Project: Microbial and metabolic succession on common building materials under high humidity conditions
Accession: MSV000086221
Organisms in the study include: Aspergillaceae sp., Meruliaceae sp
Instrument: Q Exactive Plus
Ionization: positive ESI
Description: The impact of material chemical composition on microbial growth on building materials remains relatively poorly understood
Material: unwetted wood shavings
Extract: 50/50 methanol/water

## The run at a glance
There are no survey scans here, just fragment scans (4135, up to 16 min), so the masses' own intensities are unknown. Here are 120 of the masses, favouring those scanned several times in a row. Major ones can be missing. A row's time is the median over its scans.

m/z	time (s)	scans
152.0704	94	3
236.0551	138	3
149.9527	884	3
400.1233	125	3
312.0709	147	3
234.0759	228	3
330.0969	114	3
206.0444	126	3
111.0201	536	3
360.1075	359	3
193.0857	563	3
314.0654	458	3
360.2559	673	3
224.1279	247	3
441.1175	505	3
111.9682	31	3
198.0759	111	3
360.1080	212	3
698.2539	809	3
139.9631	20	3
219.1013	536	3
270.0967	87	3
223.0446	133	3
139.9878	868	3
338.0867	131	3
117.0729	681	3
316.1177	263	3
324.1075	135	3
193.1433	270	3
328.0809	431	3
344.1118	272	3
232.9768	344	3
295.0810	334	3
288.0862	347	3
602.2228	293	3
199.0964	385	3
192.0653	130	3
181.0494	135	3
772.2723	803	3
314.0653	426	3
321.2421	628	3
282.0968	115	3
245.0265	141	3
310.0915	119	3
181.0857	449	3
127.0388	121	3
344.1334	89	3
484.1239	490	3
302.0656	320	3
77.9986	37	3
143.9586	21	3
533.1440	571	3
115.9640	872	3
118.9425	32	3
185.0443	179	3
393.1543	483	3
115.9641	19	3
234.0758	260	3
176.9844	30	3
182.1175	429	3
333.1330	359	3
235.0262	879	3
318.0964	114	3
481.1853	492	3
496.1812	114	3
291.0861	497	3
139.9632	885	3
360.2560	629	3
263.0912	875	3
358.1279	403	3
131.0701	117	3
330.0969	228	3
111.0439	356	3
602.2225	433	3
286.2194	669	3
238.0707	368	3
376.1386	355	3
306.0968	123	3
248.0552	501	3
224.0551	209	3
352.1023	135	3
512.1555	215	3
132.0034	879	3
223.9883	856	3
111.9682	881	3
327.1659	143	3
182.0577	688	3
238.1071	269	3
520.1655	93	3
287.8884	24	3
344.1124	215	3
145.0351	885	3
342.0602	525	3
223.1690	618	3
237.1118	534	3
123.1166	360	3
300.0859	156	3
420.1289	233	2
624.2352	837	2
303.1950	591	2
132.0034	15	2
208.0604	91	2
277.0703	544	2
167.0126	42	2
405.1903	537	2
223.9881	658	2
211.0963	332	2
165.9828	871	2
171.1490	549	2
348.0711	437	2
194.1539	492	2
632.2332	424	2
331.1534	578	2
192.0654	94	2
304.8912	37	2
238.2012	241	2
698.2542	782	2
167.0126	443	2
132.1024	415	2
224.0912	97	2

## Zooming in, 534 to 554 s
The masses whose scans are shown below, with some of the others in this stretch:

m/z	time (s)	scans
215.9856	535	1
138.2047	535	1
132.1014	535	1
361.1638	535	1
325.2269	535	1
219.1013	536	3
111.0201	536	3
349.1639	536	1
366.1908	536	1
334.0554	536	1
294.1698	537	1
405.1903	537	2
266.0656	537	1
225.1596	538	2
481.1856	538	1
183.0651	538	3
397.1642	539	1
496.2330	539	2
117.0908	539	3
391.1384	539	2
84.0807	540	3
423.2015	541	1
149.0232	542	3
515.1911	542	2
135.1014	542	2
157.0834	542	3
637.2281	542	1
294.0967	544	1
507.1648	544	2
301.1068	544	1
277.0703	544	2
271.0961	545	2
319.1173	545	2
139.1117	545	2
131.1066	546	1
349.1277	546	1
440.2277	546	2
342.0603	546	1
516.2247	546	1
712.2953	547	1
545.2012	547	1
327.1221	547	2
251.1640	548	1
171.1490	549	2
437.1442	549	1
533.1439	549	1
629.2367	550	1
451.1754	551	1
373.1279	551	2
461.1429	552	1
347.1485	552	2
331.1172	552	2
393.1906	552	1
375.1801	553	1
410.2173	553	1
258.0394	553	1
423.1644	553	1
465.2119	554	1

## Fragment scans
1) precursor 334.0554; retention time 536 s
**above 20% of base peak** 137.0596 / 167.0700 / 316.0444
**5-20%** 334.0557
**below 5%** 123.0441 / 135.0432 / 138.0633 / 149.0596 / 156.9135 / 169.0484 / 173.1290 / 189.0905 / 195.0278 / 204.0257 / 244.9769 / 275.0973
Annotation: Ranked ion formulas (unconfirmed): C15H12NO8+, score 0.85. If right, neutral C15H11NO8, [M+H]+. Precursor loses H2O to 316.0444.

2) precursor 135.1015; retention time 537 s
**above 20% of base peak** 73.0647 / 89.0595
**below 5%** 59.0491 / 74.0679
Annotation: Composition C6H15O3+; not identified further.
Peaks:
  89.0595 C4H9O2+ (loss of C2H6O)
  73.0647 C4H9O+ (loss of C2H6O2)

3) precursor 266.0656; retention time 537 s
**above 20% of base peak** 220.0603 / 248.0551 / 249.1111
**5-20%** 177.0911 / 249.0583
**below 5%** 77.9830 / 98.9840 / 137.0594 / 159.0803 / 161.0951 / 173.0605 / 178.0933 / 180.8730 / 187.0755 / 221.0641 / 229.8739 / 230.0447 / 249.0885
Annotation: C12H12NO6+; most likely C12H11NO6 as [M+H]+. No structure assigned.
Peaks:
  248.0551 C12H10NO5+ (loss of H2O)
  220.0603 C11H10NO4+ (loss of CH2O2)
  159.0803 C11H11O+ (loss of CHNO5)

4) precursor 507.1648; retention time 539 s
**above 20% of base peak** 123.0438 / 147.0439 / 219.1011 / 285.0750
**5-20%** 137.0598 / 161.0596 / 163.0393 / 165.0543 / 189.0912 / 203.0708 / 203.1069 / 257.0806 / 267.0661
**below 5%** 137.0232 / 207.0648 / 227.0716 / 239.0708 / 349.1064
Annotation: C28H27O9+; most likely C28H26O9 as [M+H]+. No structure assigned.
Peaks:
  285.0750 C16H13O5+
  267.0661 C16H11O4+
  257.0806 C15H13O4+
  239.0708 C15H11O3+
  219.1011 C13H15O3+
  203.1069 C13H15O2+
  203.0708 C12H11O3+
  189.0912 C12H13O2+
  165.0543 C9H9O3+
  163.0393 C9H7O3+
  161.0596 C10H9O2+
  147.0439 C9H7O2+
  137.0598 C8H9O2+
  137.0232 C7H5O3+
  123.0438 C7H7O2+

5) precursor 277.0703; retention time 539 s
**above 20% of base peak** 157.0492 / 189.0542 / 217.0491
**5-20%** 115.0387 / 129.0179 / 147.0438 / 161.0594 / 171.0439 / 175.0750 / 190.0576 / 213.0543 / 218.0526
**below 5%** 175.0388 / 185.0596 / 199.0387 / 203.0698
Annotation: Composition C14H13O6+; not identified further.
Peaks:
  217.0491 C12H9O4+ (loss of C2H4O2)
  213.0543 C13H9O3+ (loss of CH2O2 + H2O)
  203.0698 C12H11O3+ (loss of C2H2O3)
  199.0387 C12H7O3+ (loss of C2H6O3)
  189.0542 C11H9O3+ (loss of C3H4O3)
  185.0596 C12H9O2+ (loss of C2H4O4)
  175.0750 C11H11O2+ (loss of C3H2O4)
  175.0388 C10H7O3+ (loss of C4H6O3)
  171.0439 C11H7O2+ (loss of C3H6O4)
  161.0594 C10H9O2+ (loss of C4H4O4)
  157.0492 C7H9O4+ (loss of C7H4O2)
  147.0438 C9H7O2+ (loss of C5H6O4)
  129.0179 C5H5O4+ (loss of C9H8O2)
  115.0387 C5H7O3+ (loss of C9H6O3)

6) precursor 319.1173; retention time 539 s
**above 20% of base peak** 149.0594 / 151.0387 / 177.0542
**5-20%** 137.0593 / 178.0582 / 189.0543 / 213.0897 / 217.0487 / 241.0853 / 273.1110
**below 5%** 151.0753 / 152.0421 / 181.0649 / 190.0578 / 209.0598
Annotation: C17H19O6+; most likely C17H18O6 as [M+H]+. No structure assigned.
Peaks:
  273.1110 C16H17O4+ (loss of CH2O2)
  241.0853 C15H13O3+ (loss of C2H6O3)
  217.0487 C12H9O4+ (loss of C5H10O2)
  189.0543 C11H9O3+ (loss of C6H10O3)
  177.0542 C10H9O3+ (loss of C7H10O3)
  151.0387 C8H7O3+ (loss of C9H12O3)
  149.0594 C9H9O2+ (loss of C8H10O4)
  137.0593 C8H9O2+ (loss of C9H10O4)
Ranked candidates for C17H18O6 [M+H]+:
  COc1cc(C(=O)C(CO)c2ccc(O)c(OC)c2)ccc1O: 41%
  Erone, COc1cc(C(=O)C(CO)Oc2ccccc2OC)ccc1O: 18%
  COc1ccc(C(=O)C(O)Cc2ccc(O)c(OC)c2)c(O)c1: 7%
  COc1ccc(O)c(C(=O)C(CO)c2ccc(OC)c(O)c2)c1: 4%
  none of these: 30%

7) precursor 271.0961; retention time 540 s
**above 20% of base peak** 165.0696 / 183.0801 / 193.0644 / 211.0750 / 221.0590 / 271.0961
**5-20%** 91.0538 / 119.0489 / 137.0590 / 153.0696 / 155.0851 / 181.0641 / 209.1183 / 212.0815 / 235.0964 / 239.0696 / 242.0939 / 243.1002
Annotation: Composition C16H15O4+; not identified further.
Peaks:
  271.0961 C16H15O4+ precursor
  243.1002 C15H15O3+ (loss of CO)
  239.0696 C15H11O3+ (loss of CH4O)
  221.0590 C15H9O2+
  211.0750 C14H11O2+ (loss of C2H4O2)
  193.0644 C14H9O+ (loss of C2H6O3)
  183.0801 C13H11O+ (loss of C3H4O3)
  181.0641 C13H9O+ (loss of C3H6O3)
  165.0696 C13H9+ (loss of C3H6O4)
  155.0851 C12H11+ (loss of C4H4O4)
  153.0696 C12H9+ (loss of C4H6O4)
  137.0590 C8H9O2+ (loss of C8H6O2)
  119.0489 C8H7O+ (loss of C8H8O3)
  91.0538 C7H7+ (loss of C9H8O4)

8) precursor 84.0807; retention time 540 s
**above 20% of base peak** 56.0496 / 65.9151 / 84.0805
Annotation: Composition C5H10N+; not identified further.
Peaks:
  84.0805 C5H10N+ precursor
  56.0496 C3H6N+ (loss of C2H4)
Ranked candidates for C5H9N [M+H]+:
  Pentanenitrile, CCCCC#N: 16%
  2-Methylbutyronitrile, CCC(C)C#N: 3%
  none of these: 81%

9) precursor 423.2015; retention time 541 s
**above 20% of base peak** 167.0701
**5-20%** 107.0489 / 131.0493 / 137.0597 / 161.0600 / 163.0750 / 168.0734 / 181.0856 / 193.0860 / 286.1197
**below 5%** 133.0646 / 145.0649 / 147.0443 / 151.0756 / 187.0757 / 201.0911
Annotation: [M+H]+ of C22H30O8; best candidate, uncertain: 5,5'-Dimethoxysecoisolariciresinol, COc1cc(CC(CO)C(CO)Cc2cc(OC)c(O)c(OC)c2)cc(OC)c1O.
Peaks:
  193.0860 C11H13O3+
  181.0856 C10H13O3+
  167.0701 C9H11O3+
  163.0750 C10H11O2+
  161.0600 C10H9O2+
  137.0597 C8H9O2+
  131.0493 C9H7O+
  107.0489 C7H7O+
Ranked candidates for C22H30O8 [M+H]+:
  5,5'-Dimethoxysecoisolariciresinol, COc1cc(CC(CO)C(CO)Cc2cc(OC)c(O)c(OC)c2)cc(OC)c1O: 55%
  COc1cc(CC(O)C(O)CC(O)CCc2cc(OC)c(O)c(OC)c2)ccc1O: 4%
  none of these: 41%

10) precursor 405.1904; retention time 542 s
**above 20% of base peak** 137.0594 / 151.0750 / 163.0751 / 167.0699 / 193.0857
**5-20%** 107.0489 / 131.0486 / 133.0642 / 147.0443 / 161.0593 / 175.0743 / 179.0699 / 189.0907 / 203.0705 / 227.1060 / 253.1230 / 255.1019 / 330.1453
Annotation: Elutes with scan 9, and together they fit one molecule, C22H30O8, as [M+H]+ there and [M+H-H2O]+ here. So this ion is probably C22H29O7+.
Peaks:
  330.1453 C19H22O5+•
  255.1019 C16H15O3+ (loss of C6H14O4)
  253.1230 C17H17O2+ (loss of C5H12O5)
  227.1060 C15H15O2+ (loss of C7H14O5)
  203.0705 C12H11O3+
  193.0857 C11H13O3+
  189.0907 C12H13O2+
  179.0699 C10H11O3+
  175.0743 C11H11O2+
  167.0699 C9H11O3+
  163.0751 C10H11O2+
  161.0593 C10H9O2+
  151.0750 C9H11O2+
  147.0443 C9H7O2+
  137.0594 C8H9O2+
  133.0642 C9H9O+
  131.0486 C9H7O+
  107.0489 C7H7O+

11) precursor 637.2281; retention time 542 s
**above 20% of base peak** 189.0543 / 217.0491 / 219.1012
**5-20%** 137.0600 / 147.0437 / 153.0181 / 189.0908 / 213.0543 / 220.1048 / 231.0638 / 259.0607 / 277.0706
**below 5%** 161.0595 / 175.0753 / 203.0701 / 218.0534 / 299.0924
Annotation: Ion formula probably C34H37O12+.
Peaks:
  277.0706 C14H13O6+
  259.0607 C14H11O5+
  219.1012 C13H15O3+
  217.0491 C12H9O4+
  213.0543 C13H9O3+
  203.0701 C12H11O3+
  189.0908 C12H13O2+
  189.0543 C11H9O3+
  153.0181 C7H5O4+
  147.0437 C9H7O2+
  137.0600 C8H9O2+

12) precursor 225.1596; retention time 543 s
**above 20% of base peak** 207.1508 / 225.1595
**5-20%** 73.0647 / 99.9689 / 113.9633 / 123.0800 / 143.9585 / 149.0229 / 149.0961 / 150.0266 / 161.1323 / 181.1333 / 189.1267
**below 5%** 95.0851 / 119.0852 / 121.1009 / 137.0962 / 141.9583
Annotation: C12H21N2O2+; most likely C12H20N2O2 as [M+H]+. No structure assigned.

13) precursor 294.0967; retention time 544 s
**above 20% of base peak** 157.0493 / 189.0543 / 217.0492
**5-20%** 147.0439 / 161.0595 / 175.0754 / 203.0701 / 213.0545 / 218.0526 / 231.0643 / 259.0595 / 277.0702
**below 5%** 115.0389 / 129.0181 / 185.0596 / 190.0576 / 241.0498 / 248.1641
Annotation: Composition C14H16NO6+; not identified further.
Peaks:
  277.0702 C14H13O6+ (loss of NH3)
  259.0595 C14H11O5+ (loss of H2O + NH3)
  231.0643 C13H11O4+ (loss of CH5NO2)
  217.0492 C12H9O4+ (loss of C2H7NO2)
  213.0545 C13H9O3+
  203.0701 C12H11O3+ (loss of C2H5NO3)
  189.0543 C11H9O3+ (loss of C3H7NO3)
  175.0754 C11H11O2+ (loss of C3H5NO4)
  161.0595 C10H9O2+ (loss of C4H7NO4)
  157.0493 C7H9O4+ (loss of C7H7NO2)
  147.0439 C9H7O2+ (loss of C5H9NO4)
  129.0181 C5H5O4+ (loss of C9H11NO2)
  115.0389 C5H7O3+ (loss of C9H9NO3)

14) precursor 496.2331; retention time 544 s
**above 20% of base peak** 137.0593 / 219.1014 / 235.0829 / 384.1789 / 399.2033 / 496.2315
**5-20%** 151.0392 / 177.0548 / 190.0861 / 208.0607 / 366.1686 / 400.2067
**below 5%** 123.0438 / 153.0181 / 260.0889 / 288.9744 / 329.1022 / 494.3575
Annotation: Ranked ion formulas (unconfirmed): C28H34NO7+, score 0.88. Assuming C28H34NO7+: peaks explained: 384.1789 C22H26NO5+, 366.1686 C22H24NO4+, 329.1022 C18H17O6+, 219.1014 C13H15O3+, 208.0607 C10H10NO4+, 190.0861 C11H12NO2+, 177.0548 C10H9O3+, 153.0181 C7H5O4+, 151.0392 C8H7O3+, 137.0593 C8H9O2+, 123.0438 C7H7O2+.

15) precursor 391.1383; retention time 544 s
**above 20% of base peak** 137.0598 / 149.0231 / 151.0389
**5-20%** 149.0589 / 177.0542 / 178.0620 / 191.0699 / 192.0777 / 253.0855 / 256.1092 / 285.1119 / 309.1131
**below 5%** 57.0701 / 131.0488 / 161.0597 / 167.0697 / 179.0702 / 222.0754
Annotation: C20H23O8+; most likely C20H22O8 as [M+H]+. No structure assigned.
Peaks:
  309.1131 C19H17O4+
  285.1119 C17H17O4+ (loss of C3H6O4)
  253.0855 C16H13O3+ (loss of C4H10O5)
  192.0777 C11H12O3+•
  191.0699 C11H11O3+
  179.0702 C10H11O3+
  178.0620 C10H10O3+•
  177.0542 C10H9O3+
  167.0697 C9H11O3+
  151.0389 C8H7O3+
  149.0589 C9H9O2+
  149.0231 C8H5O3+
  137.0598 C8H9O2+
  57.0701 C4H9+

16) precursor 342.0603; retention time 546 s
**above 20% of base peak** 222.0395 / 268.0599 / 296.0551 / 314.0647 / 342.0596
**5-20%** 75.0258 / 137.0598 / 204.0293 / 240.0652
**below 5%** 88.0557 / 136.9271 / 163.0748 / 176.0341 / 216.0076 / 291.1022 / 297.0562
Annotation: Level 3: C17H11NO7 | [M+H]+ | O=C(O)c1cc2cc(O)c(O)cc2c(C(=O)c2ccc(O)c(O)c2)n1 or isomer.
Peaks:
  342.0596 C17H12NO7+ precursor
  314.0647 C16H12NO6+ (loss of CO)
  296.0551 C16H10NO5+ (loss of CH2O2)
  268.0599 C15H10NO4+ (loss of C2H2O3)
  240.0652 C14H10NO3+ (loss of C3H2O4)
  222.0395 C10H8NO5+ (loss of C7H4O2)
  176.0341 C9H6NO3+ (loss of C8H6O4)

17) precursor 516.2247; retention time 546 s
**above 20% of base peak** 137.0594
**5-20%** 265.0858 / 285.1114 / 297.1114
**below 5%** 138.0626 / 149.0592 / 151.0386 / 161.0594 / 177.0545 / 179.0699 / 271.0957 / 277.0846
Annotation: C27H34NO9+; most likely C27H30O9 as [M+NH4]+. No structure assigned.
Peaks:
  297.1114 C18H17O4+
  285.1114 C17H17O4+
  265.0858 C17H13O3+
  137.0594 C8H9O2+
Ranked candidates for C27H30O9 [M+NH4]+:
  COc1cc(C(CO)C(O)c2cc(OC)c3c(c2)C(CO)C(c2ccc(O)c(OC)c2)O3)ccc1O: 45%
  none of these: 55%

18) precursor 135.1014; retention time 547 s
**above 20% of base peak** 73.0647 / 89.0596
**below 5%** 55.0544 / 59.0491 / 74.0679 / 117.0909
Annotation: Composition C6H15O3+; not identified further.
Peaks:
  89.0596 C4H9O2+ (loss of C2H6O)
  73.0647 C4H9O+ (loss of C2H6O2)

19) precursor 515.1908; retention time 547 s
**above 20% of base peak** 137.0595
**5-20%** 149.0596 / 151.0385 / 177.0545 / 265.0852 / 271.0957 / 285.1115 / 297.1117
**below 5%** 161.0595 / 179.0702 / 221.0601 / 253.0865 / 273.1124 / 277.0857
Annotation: C27H31O10+; most likely C27H30O10 as [M+H]+. No structure assigned.
Peaks:
  297.1117 C18H17O4+
  285.1115 C17H17O4+
  271.0957 C16H15O4+
  265.0852 C17H13O3+
  177.0545 C10H9O3+
  151.0385 C8H7O3+
  149.0596 C9H9O2+
  137.0595 C8H9O2+
Ranked candidates for C27H30O10 [M+H]+:
  COc1cc(C(CO)C(=O)c2ccc(OC(CO)C(O)c3ccc(O)c(OC)c3)c(OC)c2)ccc1O: 39%
  none of these: 61%

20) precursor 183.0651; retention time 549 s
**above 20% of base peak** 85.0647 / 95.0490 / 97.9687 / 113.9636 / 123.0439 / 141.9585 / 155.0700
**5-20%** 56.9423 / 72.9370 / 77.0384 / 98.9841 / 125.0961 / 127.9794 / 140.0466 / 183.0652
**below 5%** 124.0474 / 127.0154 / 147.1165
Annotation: C9H11O4+; most likely C9H10O4 as [M+H]+. No structure assigned. Much of the strong signal is not assigned to this ion.

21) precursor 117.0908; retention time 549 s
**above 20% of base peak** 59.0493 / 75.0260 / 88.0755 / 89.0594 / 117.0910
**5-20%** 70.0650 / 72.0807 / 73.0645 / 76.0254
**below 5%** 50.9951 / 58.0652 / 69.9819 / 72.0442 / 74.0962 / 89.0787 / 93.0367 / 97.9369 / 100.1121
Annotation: Precursor loses C2H4 to 89.0594. Fragments with one fitting formula: 89.0594 C4H9O2+, 88.0755 C4H10NO+, 72.0807 C4H10N+, 70.0650 C4H8N+, 59.0493 C3H7O+. Possible markers: 89.0594 (polyethylene glycol unit).

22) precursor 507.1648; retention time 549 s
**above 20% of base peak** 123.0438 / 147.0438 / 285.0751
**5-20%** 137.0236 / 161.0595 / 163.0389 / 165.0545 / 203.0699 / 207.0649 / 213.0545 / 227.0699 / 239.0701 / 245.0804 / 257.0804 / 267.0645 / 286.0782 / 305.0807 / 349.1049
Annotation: C28H27O9+; most likely C28H26O9 as [M+H]+. No structure assigned.
Peaks:
  305.0807 C19H13O4+
  285.0751 C16H13O5+
  267.0645 C16H11O4+
  257.0804 C15H13O4+
  245.0804 C14H13O4+
  239.0701 C15H11O3+
  227.0699 C14H11O3+
  213.0545 C13H9O3+
  207.0649 C11H11O4+
  203.0699 C12H11O3+
  165.0545 C9H9O3+
  163.0389 C9H7O3+
  161.0595 C10H9O2+
  147.0438 C9H7O2+
  137.0236 C7H5O3+
  123.0438 C7H7O2+

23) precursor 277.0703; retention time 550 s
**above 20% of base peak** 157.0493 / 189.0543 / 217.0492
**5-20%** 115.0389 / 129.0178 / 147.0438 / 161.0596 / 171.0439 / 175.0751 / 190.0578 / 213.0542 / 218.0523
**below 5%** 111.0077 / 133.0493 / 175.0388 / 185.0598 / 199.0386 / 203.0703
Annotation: Composition C14H13O6+; not identified further.
Peaks:
  217.0492 C12H9O4+ (loss of C2H4O2)
  213.0542 C13H9O3+ (loss of CH2O2 + H2O)
  203.0703 C12H11O3+ (loss of C2H2O3)
  189.0543 C11H9O3+ (loss of C3H4O3)
  185.0598 C12H9O2+ (loss of C2H4O4)
  175.0751 C11H11O2+ (loss of C3H2O4)
  171.0439 C11H7O2+ (loss of C3H6O4)
  161.0596 C10H9O2+ (loss of C4H4O4)
  157.0493 C7H9O4+ (loss of C7H4O2)
  147.0438 C9H7O2+ (loss of C5H6O4)
  129.0178 C5H5O4+ (loss of C9H8O2)
  115.0389 C5H7O3+ (loss of C9H6O3)

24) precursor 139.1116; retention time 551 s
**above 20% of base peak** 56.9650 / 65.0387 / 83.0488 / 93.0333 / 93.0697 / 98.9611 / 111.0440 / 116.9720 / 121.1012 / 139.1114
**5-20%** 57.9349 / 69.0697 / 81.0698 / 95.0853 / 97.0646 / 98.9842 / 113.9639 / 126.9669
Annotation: Composition C9H15O+; not identified further. Much of the strong signal is not assigned to this ion.

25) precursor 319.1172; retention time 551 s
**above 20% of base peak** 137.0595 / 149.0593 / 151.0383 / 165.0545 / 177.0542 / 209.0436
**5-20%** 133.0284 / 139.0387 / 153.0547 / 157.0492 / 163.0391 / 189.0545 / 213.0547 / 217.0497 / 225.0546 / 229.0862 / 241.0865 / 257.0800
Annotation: C17H19O6+; most likely C17H18O6 as [M+H]+. No structure assigned.
Peaks:
  257.0800 C15H13O4+ (loss of C2H6O2)
  241.0865 C15H13O3+ (loss of C2H6O3)
  229.0862 C14H13O3+ (loss of C3H6O3)
  225.0546 C14H9O3+
  217.0497 C12H9O4+ (loss of C5H10O2)
  213.0547 C13H9O3+ (loss of C4H10O3)
  209.0436 C10H9O5+ (loss of C7H10O)
  189.0545 C11H9O3+ (loss of C6H10O3)
  177.0542 C10H9O3+ (loss of C7H10O3)
  165.0545 C9H9O3+ (loss of C8H10O3)
  163.0391 C9H7O3+ (loss of C8H12O3)
  157.0492 C7H9O4+ (loss of C10H10O2)
  153.0547 C8H9O3+ (loss of C9H10O3)
  151.0383 C8H7O3+ (loss of C9H12O3)
  149.0593 C9H9O2+ (loss of C8H10O4)
  139.0387 C7H7O3+ (loss of C10H12O3)
  137.0595 C8H9O2+ (loss of C9H10O4)
  133.0284 C8H5O2+ (loss of C9H14O4)
Ranked candidates for C17H18O6 [M+H]+:
  Erone, COc1cc(C(=O)C(CO)Oc2ccccc2OC)ccc1O: 8%
  COc1cc(C(=O)C(CO)c2ccc(O)c(OC)c2)ccc1O: 3%
  none of these: 89%

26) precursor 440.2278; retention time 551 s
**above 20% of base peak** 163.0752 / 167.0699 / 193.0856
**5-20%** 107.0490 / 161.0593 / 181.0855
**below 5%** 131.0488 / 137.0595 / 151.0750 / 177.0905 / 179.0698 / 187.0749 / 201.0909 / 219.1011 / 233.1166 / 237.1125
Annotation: Comes out with scan 9, and together they fit one molecule, C22H30O8, as [M+H]+ there and [M+NH4]+ here. [M+NH4]+ of C22H30O8; best candidate, uncertain: 5,5'-Dimethoxysecoisolariciresinol, COc1cc(CC(CO)C(CO)Cc2cc(OC)c(O)c(OC)c2)cc(OC)c1O. Class: Dibenzylbutane lignans.
Peaks:
  233.1166 C14H17O3+
  193.0856 C11H13O3+
  181.0855 C10H13O3+
  167.0699 C9H11O3+
  163.0752 C10H11O2+
  161.0593 C10H9O2+
  137.0595 C8H9O2+
  131.0488 C9H7O+
  107.0490 C7H7O+
Ranked candidates for C22H30O8 [M+NH4]+:
  5,5'-Dimethoxysecoisolariciresinol, COc1cc(CC(CO)C(CO)Cc2cc(OC)c(O)c(OC)c2)cc(OC)c1O: 53%
  none of these: 47%

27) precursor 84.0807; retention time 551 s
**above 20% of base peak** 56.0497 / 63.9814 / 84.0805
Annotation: C5H10N+; most likely C5H9N as [M+H]+. No structure assigned. This scan alone may not settle the call.
Peaks:
  84.0805 C5H10N+ precursor
  56.0497 C3H6N+ (loss of C2H4)
Ranked candidates for C5H9N [M+H]+:
  2-methyl-1-azabicyclo[1.1.1]pentane, CC1C2CN1C2: 32%
  1,2,3,6-Tetrahydropyridine, C1=CCNCC1: 14%
  2-ethyl-3-methyl-2H-azirine, CCC1N=C1C: 8%
  none of these: 46%

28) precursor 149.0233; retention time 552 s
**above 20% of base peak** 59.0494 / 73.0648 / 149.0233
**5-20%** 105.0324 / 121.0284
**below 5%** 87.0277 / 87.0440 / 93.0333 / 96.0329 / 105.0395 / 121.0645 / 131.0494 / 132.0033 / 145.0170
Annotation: Composition C8H5O3+; not identified further. Possibly formed in the source.

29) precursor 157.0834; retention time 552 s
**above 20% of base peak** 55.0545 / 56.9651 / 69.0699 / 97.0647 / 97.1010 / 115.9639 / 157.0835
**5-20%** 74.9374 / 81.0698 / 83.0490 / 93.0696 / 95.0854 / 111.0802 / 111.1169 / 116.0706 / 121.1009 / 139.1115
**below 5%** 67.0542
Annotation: Composition C6H14NaO3+; not identified further. This ion alone may not settle the call.

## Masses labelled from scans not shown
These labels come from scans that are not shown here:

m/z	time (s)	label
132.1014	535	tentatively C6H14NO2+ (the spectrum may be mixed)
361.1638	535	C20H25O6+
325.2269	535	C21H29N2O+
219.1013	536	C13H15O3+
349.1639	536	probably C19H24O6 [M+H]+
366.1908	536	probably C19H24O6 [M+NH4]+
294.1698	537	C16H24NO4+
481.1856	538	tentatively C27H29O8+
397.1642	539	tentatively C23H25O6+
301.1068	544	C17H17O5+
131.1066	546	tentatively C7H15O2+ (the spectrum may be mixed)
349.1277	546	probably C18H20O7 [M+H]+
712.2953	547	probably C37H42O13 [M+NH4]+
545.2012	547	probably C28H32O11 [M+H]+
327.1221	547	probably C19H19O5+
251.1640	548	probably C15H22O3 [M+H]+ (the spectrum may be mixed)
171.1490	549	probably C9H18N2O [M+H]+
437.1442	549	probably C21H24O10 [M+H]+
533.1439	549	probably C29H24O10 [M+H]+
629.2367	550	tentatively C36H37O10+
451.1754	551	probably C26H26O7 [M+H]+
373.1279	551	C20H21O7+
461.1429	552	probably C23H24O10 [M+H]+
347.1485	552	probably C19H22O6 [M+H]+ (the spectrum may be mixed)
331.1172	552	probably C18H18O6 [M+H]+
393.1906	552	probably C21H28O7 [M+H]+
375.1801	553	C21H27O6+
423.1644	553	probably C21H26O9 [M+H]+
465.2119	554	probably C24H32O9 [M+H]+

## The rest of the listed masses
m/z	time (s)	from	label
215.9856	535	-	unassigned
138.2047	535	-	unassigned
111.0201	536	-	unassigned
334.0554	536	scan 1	unassigned
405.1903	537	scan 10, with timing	probably [M+H-H2O]+ of the molecule that gives 423.2015 (tentatively 5,5'-Dimethoxysecoisolariciresinol)
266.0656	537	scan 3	probably C12H11NO6 [M+H]+
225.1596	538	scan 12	probably C12H20N2O2 [M+H]+
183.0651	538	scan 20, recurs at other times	probably C9H10O4 [M+H]+ (the spectrum may be mixed) (perhaps background, or a peak's tail)
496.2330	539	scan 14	unassigned
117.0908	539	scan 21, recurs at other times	unassigned (perhaps background, or a peak's tail)
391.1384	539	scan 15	probably C20H22O8 [M+H]+
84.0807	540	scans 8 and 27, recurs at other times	probably C5H9N [M+H]+ (perhaps background, or a peak's tail)
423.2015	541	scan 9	tentatively 5,5'-Dimethoxysecoisolariciresinol, C22H30O8 [M+H]+
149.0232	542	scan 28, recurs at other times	probably C8H5O3+ (perhaps background, or a peak's tail)
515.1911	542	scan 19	probably C27H30O10 [M+H]+
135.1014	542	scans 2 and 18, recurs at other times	C6H15O3+ (perhaps background, or a peak's tail)
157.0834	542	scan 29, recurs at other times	probably C6H14NaO3+ (perhaps background, or a peak's tail)
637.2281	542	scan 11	tentatively C34H37O12+
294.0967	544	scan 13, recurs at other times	C14H16NO6+ (perhaps background, or a peak's tail)
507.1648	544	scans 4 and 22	probably C28H26O9 [M+H]+
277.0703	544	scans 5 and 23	C14H13O6+
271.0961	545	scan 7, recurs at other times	C16H15O4+ (perhaps background, or a peak's tail)
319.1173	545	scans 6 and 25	probably C17H18O6 [M+H]+
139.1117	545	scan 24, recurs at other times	probably C9H15O+ (the spectrum may be mixed) (perhaps background, or a peak's tail)
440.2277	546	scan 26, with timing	probably [M+NH4]+ of the molecule that gives 423.2015 (tentatively 5,5'-Dimethoxysecoisolariciresinol)
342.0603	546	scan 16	tentatively O=C(O)c1cc2cc(O)c(O)cc2c(C(=O)c2ccc(O)c(O)c2)n1 or an isomer, C17H11NO7 [M+H]+
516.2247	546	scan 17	probably C27H30O9 [M+NH4]+
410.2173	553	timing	probably [M+NH4]+ of the molecule that gives 393.1906 (C21H28O7)
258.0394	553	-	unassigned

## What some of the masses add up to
- At 541 s, 3 masses probably come from one molecule, tentatively 5,5'-Dimethoxysecoisolariciresinol (C22H30O8): 423.2015 [M+H]+, 440.2277 [M+NH4]+ and 405.1903 [M+H-H2O]+.
- At 552 s, 2 masses probably come from one molecule, C21H28O7: 393.1906 [M+H]+ and 410.2173 [M+NH4]+.